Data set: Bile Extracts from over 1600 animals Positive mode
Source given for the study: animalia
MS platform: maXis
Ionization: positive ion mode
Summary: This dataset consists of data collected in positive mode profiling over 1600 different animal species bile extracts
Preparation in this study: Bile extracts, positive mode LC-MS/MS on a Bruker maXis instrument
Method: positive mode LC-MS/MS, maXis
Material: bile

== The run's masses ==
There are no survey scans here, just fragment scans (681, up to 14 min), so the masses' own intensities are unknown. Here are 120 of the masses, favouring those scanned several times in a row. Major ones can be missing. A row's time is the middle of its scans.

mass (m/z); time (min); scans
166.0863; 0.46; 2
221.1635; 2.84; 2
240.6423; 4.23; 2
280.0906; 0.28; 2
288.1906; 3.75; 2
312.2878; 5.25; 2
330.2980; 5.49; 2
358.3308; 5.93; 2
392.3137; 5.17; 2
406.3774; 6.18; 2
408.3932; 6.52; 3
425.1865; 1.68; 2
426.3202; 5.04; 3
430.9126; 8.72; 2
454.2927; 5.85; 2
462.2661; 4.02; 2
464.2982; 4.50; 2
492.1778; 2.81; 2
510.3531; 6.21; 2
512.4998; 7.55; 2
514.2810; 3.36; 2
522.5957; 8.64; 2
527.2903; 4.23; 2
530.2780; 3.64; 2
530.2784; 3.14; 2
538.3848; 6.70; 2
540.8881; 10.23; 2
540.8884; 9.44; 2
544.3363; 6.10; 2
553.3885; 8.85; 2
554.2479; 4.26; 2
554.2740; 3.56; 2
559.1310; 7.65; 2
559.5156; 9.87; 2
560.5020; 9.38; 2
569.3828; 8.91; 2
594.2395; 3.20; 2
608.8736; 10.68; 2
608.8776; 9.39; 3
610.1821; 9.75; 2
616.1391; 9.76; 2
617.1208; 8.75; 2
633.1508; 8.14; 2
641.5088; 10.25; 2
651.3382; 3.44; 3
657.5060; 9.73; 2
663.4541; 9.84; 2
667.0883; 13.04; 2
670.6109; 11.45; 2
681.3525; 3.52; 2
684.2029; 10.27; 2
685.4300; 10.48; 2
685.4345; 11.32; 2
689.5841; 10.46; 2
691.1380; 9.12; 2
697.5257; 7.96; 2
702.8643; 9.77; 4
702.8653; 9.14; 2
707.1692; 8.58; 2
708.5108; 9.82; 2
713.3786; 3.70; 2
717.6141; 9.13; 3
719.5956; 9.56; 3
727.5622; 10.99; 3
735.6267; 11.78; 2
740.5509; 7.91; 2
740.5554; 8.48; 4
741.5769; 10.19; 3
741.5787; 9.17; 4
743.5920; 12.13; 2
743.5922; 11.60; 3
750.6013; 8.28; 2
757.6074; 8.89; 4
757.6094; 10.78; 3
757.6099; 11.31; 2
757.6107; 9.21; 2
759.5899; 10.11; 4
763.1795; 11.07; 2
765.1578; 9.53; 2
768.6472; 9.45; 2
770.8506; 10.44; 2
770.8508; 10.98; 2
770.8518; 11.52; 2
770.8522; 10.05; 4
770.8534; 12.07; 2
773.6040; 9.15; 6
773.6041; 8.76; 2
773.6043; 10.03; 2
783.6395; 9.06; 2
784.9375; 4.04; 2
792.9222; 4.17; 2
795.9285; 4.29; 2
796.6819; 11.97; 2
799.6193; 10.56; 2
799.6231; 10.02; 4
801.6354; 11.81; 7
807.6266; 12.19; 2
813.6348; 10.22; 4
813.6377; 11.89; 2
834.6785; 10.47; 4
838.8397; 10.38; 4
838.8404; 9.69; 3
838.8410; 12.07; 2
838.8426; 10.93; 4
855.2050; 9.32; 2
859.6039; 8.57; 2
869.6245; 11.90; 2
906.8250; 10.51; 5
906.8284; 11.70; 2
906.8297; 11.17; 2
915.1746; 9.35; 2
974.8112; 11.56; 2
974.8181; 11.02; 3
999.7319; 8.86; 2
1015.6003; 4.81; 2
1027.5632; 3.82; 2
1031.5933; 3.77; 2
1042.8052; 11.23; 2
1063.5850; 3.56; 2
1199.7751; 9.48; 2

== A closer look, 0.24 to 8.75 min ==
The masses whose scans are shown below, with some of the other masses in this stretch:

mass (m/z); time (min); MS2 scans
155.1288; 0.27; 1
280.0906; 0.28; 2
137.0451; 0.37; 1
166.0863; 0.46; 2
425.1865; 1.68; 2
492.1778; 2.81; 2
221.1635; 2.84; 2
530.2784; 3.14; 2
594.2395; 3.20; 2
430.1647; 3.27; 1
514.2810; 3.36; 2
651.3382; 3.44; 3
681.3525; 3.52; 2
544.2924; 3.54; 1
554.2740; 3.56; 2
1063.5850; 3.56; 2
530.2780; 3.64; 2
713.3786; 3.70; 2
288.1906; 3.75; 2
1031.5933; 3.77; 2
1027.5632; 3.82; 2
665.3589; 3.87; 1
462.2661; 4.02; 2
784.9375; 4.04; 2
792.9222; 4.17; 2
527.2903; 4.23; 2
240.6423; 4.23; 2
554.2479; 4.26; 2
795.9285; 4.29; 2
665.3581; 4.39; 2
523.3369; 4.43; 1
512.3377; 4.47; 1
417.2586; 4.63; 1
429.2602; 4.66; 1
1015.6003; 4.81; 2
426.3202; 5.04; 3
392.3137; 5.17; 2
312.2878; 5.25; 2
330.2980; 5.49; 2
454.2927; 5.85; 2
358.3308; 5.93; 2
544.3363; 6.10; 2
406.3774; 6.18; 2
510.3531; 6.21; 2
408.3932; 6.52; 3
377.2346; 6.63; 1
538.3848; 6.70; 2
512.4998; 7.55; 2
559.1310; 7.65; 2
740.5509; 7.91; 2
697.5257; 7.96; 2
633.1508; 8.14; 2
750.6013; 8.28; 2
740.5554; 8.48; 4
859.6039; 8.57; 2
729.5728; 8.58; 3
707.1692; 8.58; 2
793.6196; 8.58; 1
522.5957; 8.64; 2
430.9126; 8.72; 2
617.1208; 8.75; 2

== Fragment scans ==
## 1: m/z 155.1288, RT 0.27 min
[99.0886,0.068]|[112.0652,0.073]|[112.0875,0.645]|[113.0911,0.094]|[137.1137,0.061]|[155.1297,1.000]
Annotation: C7H15N4+; most likely C7H14N4 as [M+H]+. No structure assigned. Estimated probability 0.91.
Peak assignments:
155.1297 C7H15N4+ precursor
112.0875 C5H10N3+ loss of C2H5N

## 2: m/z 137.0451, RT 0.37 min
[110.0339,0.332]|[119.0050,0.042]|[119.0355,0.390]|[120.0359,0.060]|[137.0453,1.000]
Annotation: C5H5N4O+; most likely C5H4N4O as [M+H]+. No structure assigned. Estimated probability 1.00.
Peak assignments:
137.0453 C5H5N4O+ precursor
119.0355 C5H3N4+ loss of H2O
110.0339 C4H4N3O+ loss of HCN
Candidates for C5H4N4O [M+H]+, with the chance of each:
Allopurinol, Oc1ncnc2n[nH]cc12, p=32%
Hypoxanthine, Oc1ncnc2nc[nH]c12, p=10%
2-Hydroxypurine, O=c1ncc2[nH]cnc2[nH]1, p=4%
3,4-dihydroimidazo[4,5-b]pyrazin-5-one, O=c1cnc2nc[nH]c2[nH]1, p=4%
something else, p=50%

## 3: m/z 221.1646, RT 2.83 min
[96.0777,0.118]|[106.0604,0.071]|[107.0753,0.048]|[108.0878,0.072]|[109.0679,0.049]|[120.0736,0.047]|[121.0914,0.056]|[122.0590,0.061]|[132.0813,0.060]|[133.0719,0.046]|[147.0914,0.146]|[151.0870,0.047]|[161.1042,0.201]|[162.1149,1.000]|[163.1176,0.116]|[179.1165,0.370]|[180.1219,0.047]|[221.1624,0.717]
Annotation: C13H21N2O+; most likely C13H20N2O as [M+H]+. No structure assigned. Estimated probability 0.77.
Peak assignments:
221.1624 C13H21N2O+ precursor
179.1165 C10H15N2O+ loss of C3H6
151.0870 C8H11N2O+ loss of C5H10
147.0914 C9H11N2+ loss of C4H10O
132.0813 C9H10N+ loss of C4H11NO
122.0590 C7H8NO+ loss of C6H13N

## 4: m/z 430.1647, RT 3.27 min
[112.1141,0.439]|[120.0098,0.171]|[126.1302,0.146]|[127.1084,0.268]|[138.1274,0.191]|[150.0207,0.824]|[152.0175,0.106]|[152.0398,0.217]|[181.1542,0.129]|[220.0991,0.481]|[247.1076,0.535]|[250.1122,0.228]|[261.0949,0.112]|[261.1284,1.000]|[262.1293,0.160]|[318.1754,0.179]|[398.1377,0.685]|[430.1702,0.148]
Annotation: Neutral losses: CH4O to 398.1377. Fragments with one fitting formula: 138.1274 C9H16N+.

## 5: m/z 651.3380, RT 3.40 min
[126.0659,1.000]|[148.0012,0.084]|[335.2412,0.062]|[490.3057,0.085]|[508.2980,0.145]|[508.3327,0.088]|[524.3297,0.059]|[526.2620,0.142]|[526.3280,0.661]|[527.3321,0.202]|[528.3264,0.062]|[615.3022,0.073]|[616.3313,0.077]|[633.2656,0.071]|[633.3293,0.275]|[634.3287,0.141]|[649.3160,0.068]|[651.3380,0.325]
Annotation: Ranked ion formulas (unconfirmed): C35H47N4O8+, score 0.18; C40H47N2O6+, score 0.08. Neutral losses: H2O to 633.3293.

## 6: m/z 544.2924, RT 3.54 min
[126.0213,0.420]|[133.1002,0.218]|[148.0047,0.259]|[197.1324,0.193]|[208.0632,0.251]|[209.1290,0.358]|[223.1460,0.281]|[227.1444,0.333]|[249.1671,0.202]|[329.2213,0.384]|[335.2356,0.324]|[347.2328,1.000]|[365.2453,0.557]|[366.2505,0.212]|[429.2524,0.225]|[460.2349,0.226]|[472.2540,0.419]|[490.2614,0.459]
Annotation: C27H46NO8S+; most likely C27H45NO8S as [M+H]+. No structure assigned. Estimated probability 0.91. Class: Steroids and steroid derivatives.
Peak assignments:
490.2614 C27H40NO5S+ loss of 3 H2O
472.2540 C27H38NO4S+
460.2349 C22H38NO7S+ loss of C5H8O
429.2524 C19H41O8S+
365.2453 C25H33O2+
347.2328 C25H31O+
335.2356 C24H31O+
223.1460 C17H19+
208.0632 C7H14NO4S+
197.1324 C15H17+
148.0047 C4H6NO3S+
133.1002 C10H13+
126.0213 C2H8NO3S+

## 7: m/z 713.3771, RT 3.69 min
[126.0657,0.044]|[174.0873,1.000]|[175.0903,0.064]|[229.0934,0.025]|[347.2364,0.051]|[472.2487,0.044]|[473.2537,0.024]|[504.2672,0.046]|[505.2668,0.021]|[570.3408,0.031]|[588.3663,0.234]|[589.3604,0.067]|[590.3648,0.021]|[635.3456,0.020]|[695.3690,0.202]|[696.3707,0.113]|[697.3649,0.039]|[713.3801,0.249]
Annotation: Ranked ion formulas (unconfirmed): C42H53N2O8+, score 0.19. Neutral losses: H2O to 695.3690.

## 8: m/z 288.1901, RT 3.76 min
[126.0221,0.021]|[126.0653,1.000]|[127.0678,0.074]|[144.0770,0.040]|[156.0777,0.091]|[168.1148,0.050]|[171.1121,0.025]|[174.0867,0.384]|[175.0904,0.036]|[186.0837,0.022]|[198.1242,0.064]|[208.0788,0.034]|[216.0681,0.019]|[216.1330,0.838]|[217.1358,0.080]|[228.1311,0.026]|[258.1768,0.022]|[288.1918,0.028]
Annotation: Ranked ion formulas (unconfirmed): C13H26N3O4+, score 0.27.

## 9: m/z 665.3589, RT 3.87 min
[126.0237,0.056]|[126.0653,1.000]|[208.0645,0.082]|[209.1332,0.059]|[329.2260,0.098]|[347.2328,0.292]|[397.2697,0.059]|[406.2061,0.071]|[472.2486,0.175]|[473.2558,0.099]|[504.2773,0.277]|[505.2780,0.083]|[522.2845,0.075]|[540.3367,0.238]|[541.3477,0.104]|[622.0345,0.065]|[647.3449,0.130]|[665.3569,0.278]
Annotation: C39H48F3N2O4+ fits the precursor's mass; [M+H]+ of C39H47F3N2O4. Structure not assigned.
Peak assignments:
665.3569 C39H48F3N2O4+ precursor
647.3449 C39H46F3N2O3+ loss of H2O

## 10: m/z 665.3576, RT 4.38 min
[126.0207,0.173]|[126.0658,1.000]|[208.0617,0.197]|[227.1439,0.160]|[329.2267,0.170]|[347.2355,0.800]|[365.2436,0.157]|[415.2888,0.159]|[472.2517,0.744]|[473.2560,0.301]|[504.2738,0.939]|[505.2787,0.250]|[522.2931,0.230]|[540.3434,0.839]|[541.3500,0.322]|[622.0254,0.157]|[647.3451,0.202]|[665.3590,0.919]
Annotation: Ranked ion formulas (unconfirmed): C41H49N2O6+, score 0.17. Neutral losses: H2O to 647.3451.

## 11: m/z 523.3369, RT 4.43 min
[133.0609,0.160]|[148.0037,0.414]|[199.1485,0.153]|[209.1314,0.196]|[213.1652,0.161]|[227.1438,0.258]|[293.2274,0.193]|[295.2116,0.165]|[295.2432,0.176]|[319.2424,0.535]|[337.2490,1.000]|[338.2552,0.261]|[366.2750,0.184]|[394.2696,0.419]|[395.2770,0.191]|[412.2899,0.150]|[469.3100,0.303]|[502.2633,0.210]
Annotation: Ion formula probably C28H47N2O7+. Estimated probability 0.87. Class: Steroids and steroid derivatives.
Peak assignments:
337.2490 C19H33N2O3+
295.2432 C22H31+
295.2116 C14H31O6+
227.1438 C16H19O+
213.1652 C16H21+
209.1314 C16H17+
199.1485 C15H19+
133.0609 C4H9N2O3+

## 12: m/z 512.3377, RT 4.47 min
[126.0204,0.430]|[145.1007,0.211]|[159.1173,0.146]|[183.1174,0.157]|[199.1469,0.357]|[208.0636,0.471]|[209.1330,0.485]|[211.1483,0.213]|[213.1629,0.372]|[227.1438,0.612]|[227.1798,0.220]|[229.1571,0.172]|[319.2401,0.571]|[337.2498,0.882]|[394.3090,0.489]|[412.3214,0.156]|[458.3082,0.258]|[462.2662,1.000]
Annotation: Neutral losses: 3 H2O to 458.3082. Fragments with one fitting formula: 159.1173 C12H15+.

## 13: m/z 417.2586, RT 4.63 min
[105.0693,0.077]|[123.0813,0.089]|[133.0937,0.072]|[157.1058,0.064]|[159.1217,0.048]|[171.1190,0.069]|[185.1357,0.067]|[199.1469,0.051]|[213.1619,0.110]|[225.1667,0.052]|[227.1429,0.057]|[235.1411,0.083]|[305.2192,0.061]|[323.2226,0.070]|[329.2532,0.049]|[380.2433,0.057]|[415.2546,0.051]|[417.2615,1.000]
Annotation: Ion formula probably C23H38NaO5+. This ion alone may not settle the call.

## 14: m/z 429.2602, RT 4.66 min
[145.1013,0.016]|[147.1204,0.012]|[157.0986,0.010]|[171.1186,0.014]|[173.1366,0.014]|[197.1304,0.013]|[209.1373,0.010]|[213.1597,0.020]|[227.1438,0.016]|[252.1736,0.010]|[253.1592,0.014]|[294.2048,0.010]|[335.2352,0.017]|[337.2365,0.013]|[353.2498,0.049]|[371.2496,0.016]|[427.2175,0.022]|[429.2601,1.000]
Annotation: Ion formula C24H38NaO5+; adduct and structure open. Estimated probability 0.94.
Peak assignments:
429.2601 C24H38NaO5+ precursor
353.2498 C24H33O2+
227.1438 C16H19O+
209.1373 C9H21O5+
145.1013 C11H13+

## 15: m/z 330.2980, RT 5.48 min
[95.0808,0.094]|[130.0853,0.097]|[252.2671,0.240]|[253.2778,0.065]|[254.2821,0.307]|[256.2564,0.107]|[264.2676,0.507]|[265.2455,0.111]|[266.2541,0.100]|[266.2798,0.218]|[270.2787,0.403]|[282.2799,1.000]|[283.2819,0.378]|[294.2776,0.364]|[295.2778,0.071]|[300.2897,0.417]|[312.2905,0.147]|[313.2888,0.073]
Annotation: Ion formula C19H40NO3+; adduct and structure open. Estimated probability 0.98.
Peak assignments:
312.2905 C19H38NO2+ loss of H2O
300.2897 C18H38NO2+ loss of CH2O
294.2776 C19H36NO+ loss of 2 H2O
282.2799 C18H36NO+ loss of CH4O2
270.2787 C17H36NO+ loss of C2H4O2
264.2676 C18H34N+
254.2821 C17H36N+ loss of C2H4O3
252.2671 C17H34N+ loss of C2H6O3
130.0853 C6H12NO2+

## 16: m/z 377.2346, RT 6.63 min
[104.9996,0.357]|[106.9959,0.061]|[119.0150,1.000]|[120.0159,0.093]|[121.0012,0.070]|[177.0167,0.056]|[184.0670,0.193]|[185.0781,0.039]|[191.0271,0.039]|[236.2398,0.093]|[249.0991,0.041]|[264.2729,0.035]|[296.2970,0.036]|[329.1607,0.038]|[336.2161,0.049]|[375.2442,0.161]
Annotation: C19H37O5S+; most likely C19H36O5S as [M+H]+. No structure assigned. Estimated probability 0.85. Class: Carboxylic acids and derivatives. This scan alone may not settle the call.
Peak assignments:
119.0150 C4H7O2S+
104.9996 C3H5O2S+

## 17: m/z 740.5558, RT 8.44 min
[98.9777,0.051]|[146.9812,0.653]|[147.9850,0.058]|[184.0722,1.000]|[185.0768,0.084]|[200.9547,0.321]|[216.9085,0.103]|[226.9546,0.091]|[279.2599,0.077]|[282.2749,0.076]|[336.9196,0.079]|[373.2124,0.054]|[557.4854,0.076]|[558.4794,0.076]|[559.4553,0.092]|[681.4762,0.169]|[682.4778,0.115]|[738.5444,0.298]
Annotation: Likely the lipid PC O-34:4 (C42H78NO7P, [M+H]+).

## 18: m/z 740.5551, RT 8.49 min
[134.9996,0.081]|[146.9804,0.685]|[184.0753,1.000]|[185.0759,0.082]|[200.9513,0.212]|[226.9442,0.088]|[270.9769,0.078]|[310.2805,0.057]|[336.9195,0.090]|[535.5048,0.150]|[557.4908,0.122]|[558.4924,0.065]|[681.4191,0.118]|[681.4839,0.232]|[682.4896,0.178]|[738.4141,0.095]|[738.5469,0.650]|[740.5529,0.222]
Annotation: Likely the lipid PC O-34:4 (C42H78NO7P, [M+H]+). This scan alone may not settle the call. Estimated probability 0.71.
Peak assignments:
740.5529 C42H79NO7P+ precursor
681.4839 C39H70O7P+ loss of C3H9N
557.4908 C37H65O3+
535.5048 C35H67O3+
184.0753 C12H10NO+

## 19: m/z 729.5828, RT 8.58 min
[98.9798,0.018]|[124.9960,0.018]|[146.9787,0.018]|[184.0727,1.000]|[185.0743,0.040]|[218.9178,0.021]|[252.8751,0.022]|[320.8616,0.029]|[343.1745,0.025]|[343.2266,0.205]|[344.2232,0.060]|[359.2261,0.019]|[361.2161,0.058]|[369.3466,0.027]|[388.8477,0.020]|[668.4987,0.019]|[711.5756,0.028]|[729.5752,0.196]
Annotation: C41H82N2O6P+; most likely C41H81N2O6P as [M+H]+. No structure assigned. Estimated probability 0.76. Class: Sphingolipids.
Peak assignments:
344.2232 C21H30NO3+
184.0727 C5H15NO4P+

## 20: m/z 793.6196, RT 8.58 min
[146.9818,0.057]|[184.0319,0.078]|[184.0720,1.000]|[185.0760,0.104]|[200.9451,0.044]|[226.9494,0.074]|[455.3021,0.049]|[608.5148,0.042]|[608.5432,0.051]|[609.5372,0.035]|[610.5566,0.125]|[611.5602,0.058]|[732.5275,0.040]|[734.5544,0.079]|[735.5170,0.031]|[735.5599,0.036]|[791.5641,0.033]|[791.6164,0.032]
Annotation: C46H86N2O6P+; most likely C46H85N2O6P as [M+H]+. No structure assigned. Estimated probability 0.72.
Peak assignments:
610.5566 C41H72NO2+
608.5148 C37H71NO3P+
455.3021 C24H44N2O4P+
184.0720 C5H15NO4P+

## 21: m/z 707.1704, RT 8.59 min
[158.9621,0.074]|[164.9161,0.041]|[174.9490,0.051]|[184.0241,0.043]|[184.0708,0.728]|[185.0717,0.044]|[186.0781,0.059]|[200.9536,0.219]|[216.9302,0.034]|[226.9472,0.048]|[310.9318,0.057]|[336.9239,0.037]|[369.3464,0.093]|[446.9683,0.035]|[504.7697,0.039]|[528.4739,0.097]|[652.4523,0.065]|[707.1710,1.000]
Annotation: Reads as siloxane background ion. This scan alone may not settle the call. Estimated probability 0.93.

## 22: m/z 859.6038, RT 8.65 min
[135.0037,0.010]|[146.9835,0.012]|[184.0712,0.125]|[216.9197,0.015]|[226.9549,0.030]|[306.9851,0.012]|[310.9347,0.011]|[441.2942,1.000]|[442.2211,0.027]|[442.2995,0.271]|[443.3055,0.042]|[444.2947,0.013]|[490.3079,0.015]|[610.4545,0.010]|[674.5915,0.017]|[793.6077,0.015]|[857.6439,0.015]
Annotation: Ion formula C52H84NaO8+; adduct and structure open. Estimated probability 0.99. Class: Benzene and substituted derivatives.
Peak assignments:
441.2942 C26H42NaO4+

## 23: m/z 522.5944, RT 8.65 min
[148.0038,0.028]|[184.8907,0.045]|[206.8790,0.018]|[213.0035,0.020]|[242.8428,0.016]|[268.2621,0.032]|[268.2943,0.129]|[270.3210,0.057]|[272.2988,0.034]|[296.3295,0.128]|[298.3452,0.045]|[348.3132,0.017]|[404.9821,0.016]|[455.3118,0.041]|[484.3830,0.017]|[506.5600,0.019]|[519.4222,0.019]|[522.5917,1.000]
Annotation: Ion formula probably C36H76N+. This scan alone may not settle the call.

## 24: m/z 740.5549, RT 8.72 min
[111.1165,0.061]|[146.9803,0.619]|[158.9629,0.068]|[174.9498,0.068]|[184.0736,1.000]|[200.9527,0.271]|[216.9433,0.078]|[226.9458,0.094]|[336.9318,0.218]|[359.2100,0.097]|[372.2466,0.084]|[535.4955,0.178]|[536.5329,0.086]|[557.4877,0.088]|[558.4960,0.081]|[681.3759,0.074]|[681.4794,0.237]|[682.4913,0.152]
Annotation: Tentatively the lipid PC O-34:4 (C42H78NO7P, [M+H]+). This scan alone may not settle the call. Estimated probability 0.57.
Peak assignments:
681.4794 C39H70O7P+ loss of C3H9N
558.4960 C33H69NO3P+
111.1165 C8H15+

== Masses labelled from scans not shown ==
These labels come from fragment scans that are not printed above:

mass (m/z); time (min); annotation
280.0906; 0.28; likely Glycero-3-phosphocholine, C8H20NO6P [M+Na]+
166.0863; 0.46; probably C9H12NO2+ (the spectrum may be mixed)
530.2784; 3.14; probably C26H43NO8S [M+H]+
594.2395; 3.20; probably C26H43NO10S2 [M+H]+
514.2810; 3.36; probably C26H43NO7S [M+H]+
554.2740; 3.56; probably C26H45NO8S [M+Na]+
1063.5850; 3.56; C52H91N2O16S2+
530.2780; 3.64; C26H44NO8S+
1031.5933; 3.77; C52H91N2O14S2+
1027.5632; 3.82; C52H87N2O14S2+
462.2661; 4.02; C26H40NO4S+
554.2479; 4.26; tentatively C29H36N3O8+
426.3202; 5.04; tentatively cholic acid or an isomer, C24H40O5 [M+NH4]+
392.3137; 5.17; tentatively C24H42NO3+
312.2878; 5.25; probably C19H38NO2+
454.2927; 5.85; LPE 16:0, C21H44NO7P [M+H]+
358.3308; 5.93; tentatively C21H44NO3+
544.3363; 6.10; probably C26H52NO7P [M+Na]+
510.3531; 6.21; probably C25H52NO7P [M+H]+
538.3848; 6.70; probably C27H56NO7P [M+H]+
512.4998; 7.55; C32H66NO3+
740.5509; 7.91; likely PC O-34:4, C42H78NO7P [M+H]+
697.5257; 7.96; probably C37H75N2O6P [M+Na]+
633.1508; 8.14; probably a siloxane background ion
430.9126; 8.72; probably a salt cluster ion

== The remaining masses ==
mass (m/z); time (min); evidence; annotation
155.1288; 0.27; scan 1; probably C7H14N4 [M+H]+
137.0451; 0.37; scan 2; probably C5H4N4O [M+H]+
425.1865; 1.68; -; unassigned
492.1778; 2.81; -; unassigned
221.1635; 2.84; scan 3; probably C13H20N2O [M+H]+
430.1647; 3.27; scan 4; unassigned
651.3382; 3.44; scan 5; unassigned
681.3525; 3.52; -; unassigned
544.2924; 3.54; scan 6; probably C27H45NO8S [M+H]+
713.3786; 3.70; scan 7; unassigned
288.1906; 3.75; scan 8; unassigned
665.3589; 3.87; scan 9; probably C39H47F3N2O4 [M+H]+
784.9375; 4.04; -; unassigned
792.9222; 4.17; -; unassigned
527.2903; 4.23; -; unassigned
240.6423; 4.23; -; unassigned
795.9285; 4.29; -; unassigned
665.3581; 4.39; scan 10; unassigned
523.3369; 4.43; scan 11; tentatively C28H47N2O7+
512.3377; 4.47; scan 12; unassigned
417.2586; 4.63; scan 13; tentatively C23H38NaO5+
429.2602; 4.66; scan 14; C24H38NaO5+
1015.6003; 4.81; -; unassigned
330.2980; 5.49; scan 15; C19H40NO3+
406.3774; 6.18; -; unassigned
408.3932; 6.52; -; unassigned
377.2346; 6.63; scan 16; probably C19H36O5S [M+H]+
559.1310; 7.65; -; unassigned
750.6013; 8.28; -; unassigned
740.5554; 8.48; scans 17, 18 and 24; likely PC O-34:4, C42H78NO7P [M+H]+
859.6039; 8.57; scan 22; C52H84NaO8+
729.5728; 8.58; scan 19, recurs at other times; probably C41H81N2O6P [M+H]+ (perhaps background, or a peak's tail)
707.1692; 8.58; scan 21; probably a siloxane background ion
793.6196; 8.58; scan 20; probably C46H85N2O6P [M+H]+
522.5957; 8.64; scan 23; tentatively C36H76N+
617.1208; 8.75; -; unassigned